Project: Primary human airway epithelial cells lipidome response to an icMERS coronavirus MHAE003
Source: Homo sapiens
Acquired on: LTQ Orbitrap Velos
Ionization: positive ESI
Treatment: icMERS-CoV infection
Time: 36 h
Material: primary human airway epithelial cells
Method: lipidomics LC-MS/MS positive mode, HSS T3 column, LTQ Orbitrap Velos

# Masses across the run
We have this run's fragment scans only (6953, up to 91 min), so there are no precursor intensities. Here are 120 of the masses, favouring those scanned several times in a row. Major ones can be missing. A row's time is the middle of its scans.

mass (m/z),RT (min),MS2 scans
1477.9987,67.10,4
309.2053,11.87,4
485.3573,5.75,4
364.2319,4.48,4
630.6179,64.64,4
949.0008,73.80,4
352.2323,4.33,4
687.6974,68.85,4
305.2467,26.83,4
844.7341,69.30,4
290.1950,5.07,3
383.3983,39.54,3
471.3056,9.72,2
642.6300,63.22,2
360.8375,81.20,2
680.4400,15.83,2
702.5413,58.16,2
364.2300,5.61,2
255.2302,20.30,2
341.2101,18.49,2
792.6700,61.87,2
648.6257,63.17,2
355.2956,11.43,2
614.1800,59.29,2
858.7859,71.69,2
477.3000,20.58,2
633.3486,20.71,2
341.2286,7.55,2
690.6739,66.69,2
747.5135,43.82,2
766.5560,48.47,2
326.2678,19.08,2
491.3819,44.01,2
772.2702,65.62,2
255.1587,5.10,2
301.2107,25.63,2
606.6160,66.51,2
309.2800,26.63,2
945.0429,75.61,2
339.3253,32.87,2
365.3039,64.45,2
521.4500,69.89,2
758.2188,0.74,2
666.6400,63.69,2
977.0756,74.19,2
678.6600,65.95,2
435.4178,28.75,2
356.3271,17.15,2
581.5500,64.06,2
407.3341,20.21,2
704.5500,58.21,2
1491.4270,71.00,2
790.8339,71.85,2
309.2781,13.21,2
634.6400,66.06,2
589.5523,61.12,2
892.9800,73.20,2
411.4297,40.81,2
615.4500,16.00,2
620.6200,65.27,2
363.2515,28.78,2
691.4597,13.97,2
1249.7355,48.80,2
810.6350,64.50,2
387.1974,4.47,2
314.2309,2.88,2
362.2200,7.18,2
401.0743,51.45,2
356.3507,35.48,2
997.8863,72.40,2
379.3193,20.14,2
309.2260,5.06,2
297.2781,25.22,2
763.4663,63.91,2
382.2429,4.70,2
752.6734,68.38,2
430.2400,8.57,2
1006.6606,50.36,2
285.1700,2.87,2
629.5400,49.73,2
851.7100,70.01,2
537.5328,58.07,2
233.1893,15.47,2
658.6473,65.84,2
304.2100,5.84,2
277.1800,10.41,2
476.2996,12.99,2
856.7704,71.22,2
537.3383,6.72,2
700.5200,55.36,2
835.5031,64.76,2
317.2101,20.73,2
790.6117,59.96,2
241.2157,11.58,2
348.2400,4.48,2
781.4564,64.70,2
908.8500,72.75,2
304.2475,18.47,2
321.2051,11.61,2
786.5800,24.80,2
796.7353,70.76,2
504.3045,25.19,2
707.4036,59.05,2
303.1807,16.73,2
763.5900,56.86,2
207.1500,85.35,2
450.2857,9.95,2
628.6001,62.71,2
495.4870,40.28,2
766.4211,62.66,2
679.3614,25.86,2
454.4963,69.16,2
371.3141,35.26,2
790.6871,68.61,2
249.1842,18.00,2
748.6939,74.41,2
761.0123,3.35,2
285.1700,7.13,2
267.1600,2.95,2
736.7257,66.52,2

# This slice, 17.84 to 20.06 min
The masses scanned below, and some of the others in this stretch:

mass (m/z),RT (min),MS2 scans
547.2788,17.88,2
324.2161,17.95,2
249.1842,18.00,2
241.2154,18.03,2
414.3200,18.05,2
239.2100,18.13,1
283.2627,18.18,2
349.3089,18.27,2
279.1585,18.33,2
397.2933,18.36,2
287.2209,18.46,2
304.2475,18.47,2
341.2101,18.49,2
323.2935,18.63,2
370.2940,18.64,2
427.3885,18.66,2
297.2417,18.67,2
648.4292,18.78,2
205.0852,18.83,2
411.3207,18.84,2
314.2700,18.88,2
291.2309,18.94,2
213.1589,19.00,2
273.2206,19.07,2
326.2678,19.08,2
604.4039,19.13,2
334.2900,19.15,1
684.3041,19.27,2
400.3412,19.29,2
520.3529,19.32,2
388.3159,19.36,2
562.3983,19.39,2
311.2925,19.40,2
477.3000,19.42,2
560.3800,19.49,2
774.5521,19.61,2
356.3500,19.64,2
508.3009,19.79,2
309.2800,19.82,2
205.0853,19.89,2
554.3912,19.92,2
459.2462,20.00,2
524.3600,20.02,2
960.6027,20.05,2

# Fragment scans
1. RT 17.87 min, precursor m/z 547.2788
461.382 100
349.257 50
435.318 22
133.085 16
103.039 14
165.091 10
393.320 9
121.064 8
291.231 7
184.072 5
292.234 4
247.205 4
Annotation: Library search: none. No confident formula. Small ions: 133.085 C6H13O3+, 103.039 C4H7O3+.

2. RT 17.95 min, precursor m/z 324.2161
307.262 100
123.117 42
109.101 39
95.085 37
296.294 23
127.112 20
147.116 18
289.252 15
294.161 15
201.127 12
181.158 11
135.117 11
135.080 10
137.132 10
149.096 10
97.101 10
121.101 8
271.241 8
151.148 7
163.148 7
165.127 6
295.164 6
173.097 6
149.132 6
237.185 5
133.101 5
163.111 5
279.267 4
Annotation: Ion formula probably C18H30NO4+. (p = 0.77).
Peak assignments:
95.085: C7H11+
97.101: C7H13+
109.101: C8H13+
121.101: C9H13+
123.117: C9H15+
127.112: C8H15O+ loss of C10H15NO3
133.101: C10H13+ loss of C8H17NO4
135.080: C9H11O+ loss of C9H19NO3
135.117: C10H15+ loss of C8H15NO4
137.132: C10H17+ loss of C8H13NO4
147.116: C11H15+ loss of C7H15NO4
149.096: C10H13O+ loss of C8H17NO3
149.132: C11H17+ loss of C7H13NO4
151.148: C11H19+ loss of C7H11NO4
163.111: C11H15O+ loss of C7H15NO3
163.148: C12H19+ loss of C6H11NO4
165.127: C11H17O+ loss of C7H13NO3
173.097: C12H13O+
181.158: C12H21O+ loss of C6H9NO3
237.185: C15H25O2+ loss of C3H5NO2

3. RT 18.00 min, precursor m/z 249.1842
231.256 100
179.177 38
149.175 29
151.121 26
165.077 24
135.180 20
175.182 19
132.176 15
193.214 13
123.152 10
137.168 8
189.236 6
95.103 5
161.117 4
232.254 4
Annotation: Ion formula C16H25O2+; adduct and structure open. A better scan would help confirm this. Some main peaks are unassigned, so the spectrum may be mixed.

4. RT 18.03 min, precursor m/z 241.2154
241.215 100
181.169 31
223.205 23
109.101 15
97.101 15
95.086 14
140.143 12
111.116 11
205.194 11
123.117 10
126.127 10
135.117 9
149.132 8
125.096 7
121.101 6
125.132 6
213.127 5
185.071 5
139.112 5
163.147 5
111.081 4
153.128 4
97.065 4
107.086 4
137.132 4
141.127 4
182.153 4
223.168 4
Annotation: Ion C15H29O2+, likely [M+H]+ of C15H28O2; structure open. (p = 0.87).
Peak assignments:
95.086: C7H11+ loss of C8H18O2
97.065: C6H9O+ loss of C9H20O
97.101: C7H13+ loss of C8H16O2
107.086: C8H11+
109.101: C8H13+ loss of C7H16O2
111.081: C7H11O+ loss of C8H18O
111.116: C8H15+ loss of C7H14O2
121.101: C9H13+
123.117: C9H15+ loss of C6H14O2
125.096: C8H13O+ loss of C7H16O
125.132: C9H17+ loss of C6H12O2
137.132: C10H17+ loss of C5H12O2
139.112: C9H15O+ loss of C6H14O
141.127: C9H17O+ loss of C6H12O
153.128: C10H17O+ loss of C5H12O
163.147: C12H19+
205.194: C15H25+ loss of 2 H2O
223.205: C15H27O+ loss of H2O
241.215: C15H29O2+ (precursor)

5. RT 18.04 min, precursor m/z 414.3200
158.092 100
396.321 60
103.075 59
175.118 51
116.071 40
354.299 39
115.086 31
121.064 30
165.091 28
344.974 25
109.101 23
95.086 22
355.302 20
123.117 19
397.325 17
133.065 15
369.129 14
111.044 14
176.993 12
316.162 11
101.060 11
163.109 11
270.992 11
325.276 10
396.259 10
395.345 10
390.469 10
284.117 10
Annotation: Ion formula C23H44NO5+; adduct and structure open. A better scan would help confirm this.

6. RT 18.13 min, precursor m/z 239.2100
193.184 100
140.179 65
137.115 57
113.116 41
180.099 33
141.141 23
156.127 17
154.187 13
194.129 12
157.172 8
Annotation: Ion formula probably C14H27N2O+. A better scan would help confirm this. Some main peaks are unassigned, so the spectrum may be mixed.

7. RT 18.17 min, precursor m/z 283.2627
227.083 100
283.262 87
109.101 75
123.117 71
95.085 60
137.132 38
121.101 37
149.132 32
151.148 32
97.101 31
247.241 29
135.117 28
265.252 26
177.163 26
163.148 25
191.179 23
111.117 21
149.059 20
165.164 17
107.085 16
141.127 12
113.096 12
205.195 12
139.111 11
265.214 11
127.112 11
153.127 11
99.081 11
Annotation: Ion C18H35O2+, likely [M+H]+ of C18H34O2; structure open. (p = 0.75).
Peak assignments:
95.085: C7H11+ loss of C11H24O2
97.101: C7H13+ loss of C11H22O2
99.081: C6H11O+ loss of C12H24O
107.085: C8H11+
109.101: C8H13+ loss of C10H22O2
111.117: C8H15+ loss of C10H20O2
113.096: C7H13O+ loss of C11H22O
121.101: C9H13+
123.117: C9H15+ loss of C9H20O2
127.112: C8H15O+ loss of C10H20O
135.117: C10H15+
137.132: C10H17+ loss of C8H18O2
139.111: C9H15O+ loss of C9H20O
141.127: C9H17O+ loss of C9H18O
149.132: C11H17+
151.148: C11H19+ loss of C7H16O2
153.127: C10H17O+ loss of C8H18O
165.164: C12H21+ loss of C6H14O2
205.195: C15H25+
247.241: C18H31+ loss of 2 H2O
265.252: C18H33O+ loss of H2O
283.262: C18H35O2+ (precursor)

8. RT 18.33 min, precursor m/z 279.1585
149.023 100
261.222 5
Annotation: Tentatively Dibutyl phthalate, CCCCOC(=O)c1ccccc1C(=O)OCCCC or a related isomer (C16H22O4, [M+H]+). (p = 0.51). Class: Benzene and substituted derivatives.
Peak assignments:
149.023: C8H5O3+ loss of C8H18O

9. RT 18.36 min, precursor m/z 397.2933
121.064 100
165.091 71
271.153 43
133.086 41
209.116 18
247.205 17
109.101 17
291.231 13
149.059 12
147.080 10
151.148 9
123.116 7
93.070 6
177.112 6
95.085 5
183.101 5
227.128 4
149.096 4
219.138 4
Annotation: Tentatively nonoxynol 4, CCCCCCCCCc1ccc(OCCOCCOCCOCCO)cc1 or a related isomer (C23H40O5, [M+H]+). (p = 0.51).
Peak assignments:
93.070: C7H9+
95.085: C7H11+
109.101: C8H13+
121.064: C8H9O+
123.116: C9H15+
147.080: C10H11O+
149.059: C9H9O2+
149.096: C10H13O+
151.148: C11H19+
165.091: C10H13O2+
183.101: C10H15O3+
209.116: C12H17O3+ loss of C11H24O2
227.128: C12H19O4+ loss of C11H22O
247.205: C17H27O+ loss of C6H14O4
271.153: C14H23O5+ loss of C9H18
291.231: C19H31O2+ loss of C4H10O3
Ranked candidates for C23H40O5 [M+H]+:
0.09 nonoxynol 4, CCCCCCCCCc1ccc(OCCOCCOCCOCCO)cc1
0.06 CCCCCCC(C)(C)c1ccc(OCCOCCOCCOCCO)cc1
0.85 not listed

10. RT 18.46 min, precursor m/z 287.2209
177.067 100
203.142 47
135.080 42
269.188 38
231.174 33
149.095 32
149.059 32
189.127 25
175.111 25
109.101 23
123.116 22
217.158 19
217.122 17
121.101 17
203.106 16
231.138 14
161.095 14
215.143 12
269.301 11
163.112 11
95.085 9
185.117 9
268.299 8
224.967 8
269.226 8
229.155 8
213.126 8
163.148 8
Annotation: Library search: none. No confident formula. Small ions: 123.116 C9H15+, 109.101 C8H13+, 95.085 C7H11+.

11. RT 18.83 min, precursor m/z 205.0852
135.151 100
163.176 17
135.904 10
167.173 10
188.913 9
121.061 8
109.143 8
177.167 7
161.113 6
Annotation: Ion formula C12H13O3+; adduct and structure open. A better scan would help confirm this. Some main peaks are unassigned, so the spectrum may be mixed.

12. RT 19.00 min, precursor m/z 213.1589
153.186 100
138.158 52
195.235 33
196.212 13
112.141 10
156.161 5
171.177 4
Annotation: Ion formula C11H21N2O2+; adduct and structure open. A better scan would help confirm this. Some main peaks are unassigned, so the spectrum may be mixed.

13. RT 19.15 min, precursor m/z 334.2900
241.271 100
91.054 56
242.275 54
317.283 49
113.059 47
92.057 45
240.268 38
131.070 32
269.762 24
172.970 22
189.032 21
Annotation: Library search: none. No confident formula. Small ions: 131.070 C6H11O3+, 91.054 C7H7+.

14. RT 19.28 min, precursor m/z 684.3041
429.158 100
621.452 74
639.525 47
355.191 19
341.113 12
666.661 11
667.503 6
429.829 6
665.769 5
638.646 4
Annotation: Likely siloxane background ion. A better scan would help confirm this. (p = 0.93)

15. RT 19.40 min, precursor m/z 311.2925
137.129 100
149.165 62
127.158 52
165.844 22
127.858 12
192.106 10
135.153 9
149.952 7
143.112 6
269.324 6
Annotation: Ion formula probably C20H39O2+. A better scan would help confirm this. Some main peaks are unassigned, so the spectrum may be mixed.

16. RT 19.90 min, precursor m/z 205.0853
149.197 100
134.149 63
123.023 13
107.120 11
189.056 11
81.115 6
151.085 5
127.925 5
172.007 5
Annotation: Ion formula probably C12H13O3+. A better scan would help confirm this. Some main peaks are unassigned, so the spectrum may be mixed.

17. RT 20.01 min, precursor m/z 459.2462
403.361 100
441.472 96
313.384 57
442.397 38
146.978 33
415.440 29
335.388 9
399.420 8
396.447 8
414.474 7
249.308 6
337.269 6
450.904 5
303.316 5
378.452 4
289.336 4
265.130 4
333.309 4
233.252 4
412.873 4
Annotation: Ion formula probably C21H41NaO7P+. A better scan would help confirm this.

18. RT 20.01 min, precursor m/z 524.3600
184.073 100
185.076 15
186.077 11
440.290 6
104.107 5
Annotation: Ion formula C26H53NO7P+; adduct and structure open. (p = 0.92) Class: Glycerophospholipids. The selected precursor is its M+2 isotope peak.

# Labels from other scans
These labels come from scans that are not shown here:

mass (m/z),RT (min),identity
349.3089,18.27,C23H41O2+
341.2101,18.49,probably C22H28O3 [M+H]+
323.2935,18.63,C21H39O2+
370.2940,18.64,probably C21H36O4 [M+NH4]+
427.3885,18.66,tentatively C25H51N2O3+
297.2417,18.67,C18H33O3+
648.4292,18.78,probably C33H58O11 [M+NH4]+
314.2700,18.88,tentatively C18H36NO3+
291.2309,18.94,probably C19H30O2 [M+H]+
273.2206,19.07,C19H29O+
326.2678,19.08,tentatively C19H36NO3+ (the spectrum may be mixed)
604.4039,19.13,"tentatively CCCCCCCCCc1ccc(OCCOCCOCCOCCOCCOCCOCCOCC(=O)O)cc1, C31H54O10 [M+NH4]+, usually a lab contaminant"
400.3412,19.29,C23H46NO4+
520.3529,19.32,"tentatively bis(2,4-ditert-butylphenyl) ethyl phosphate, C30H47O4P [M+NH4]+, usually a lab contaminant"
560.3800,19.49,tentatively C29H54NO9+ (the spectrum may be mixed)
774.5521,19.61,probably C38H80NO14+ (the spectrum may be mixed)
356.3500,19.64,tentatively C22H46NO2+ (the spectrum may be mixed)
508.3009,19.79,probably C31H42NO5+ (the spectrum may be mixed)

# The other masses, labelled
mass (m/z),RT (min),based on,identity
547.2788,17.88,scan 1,unknown
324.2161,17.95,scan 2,tentatively C18H30NO4+
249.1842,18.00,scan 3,probably C16H25O2+ (the spectrum may be mixed)
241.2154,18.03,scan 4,probably C15H28O2 [M+H]+
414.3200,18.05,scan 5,probably C23H44NO5+
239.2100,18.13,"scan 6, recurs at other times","tentatively C14H27N2O+ (the spectrum may be mixed) (perhaps background, or a peak's tail)"
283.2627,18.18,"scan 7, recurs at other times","probably C18H34O2 [M+H]+ (perhaps background, or a peak's tail)"
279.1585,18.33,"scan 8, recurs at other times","tentatively Dibutyl phthalate or an isomer, C16H22O4 [M+H]+, usually a lab contaminant (perhaps background, or a peak's tail)"
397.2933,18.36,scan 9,"tentatively nonoxynol 4 or an isomer, C23H40O5 [M+H]+, usually a lab contaminant"
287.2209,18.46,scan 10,unknown
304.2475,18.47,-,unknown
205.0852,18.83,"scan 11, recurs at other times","probably C12H13O3+ (the spectrum may be mixed) (perhaps background, or a peak's tail)"
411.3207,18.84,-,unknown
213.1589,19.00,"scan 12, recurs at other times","probably C11H21N2O2+ (the spectrum may be mixed) (perhaps background, or a peak's tail)"
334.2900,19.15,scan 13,unknown
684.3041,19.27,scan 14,probably a siloxane background ion
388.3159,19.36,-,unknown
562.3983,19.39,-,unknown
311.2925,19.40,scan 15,tentatively C20H39O2+ (the spectrum may be mixed)
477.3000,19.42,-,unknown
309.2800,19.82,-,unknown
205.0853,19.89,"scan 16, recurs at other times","tentatively C12H13O3+ (the spectrum may be mixed) (perhaps background, or a peak's tail)"
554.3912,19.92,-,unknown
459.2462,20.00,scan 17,tentatively C21H41NaO7P+
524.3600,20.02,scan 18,perhaps an isotope peak of C26H53NO7P+
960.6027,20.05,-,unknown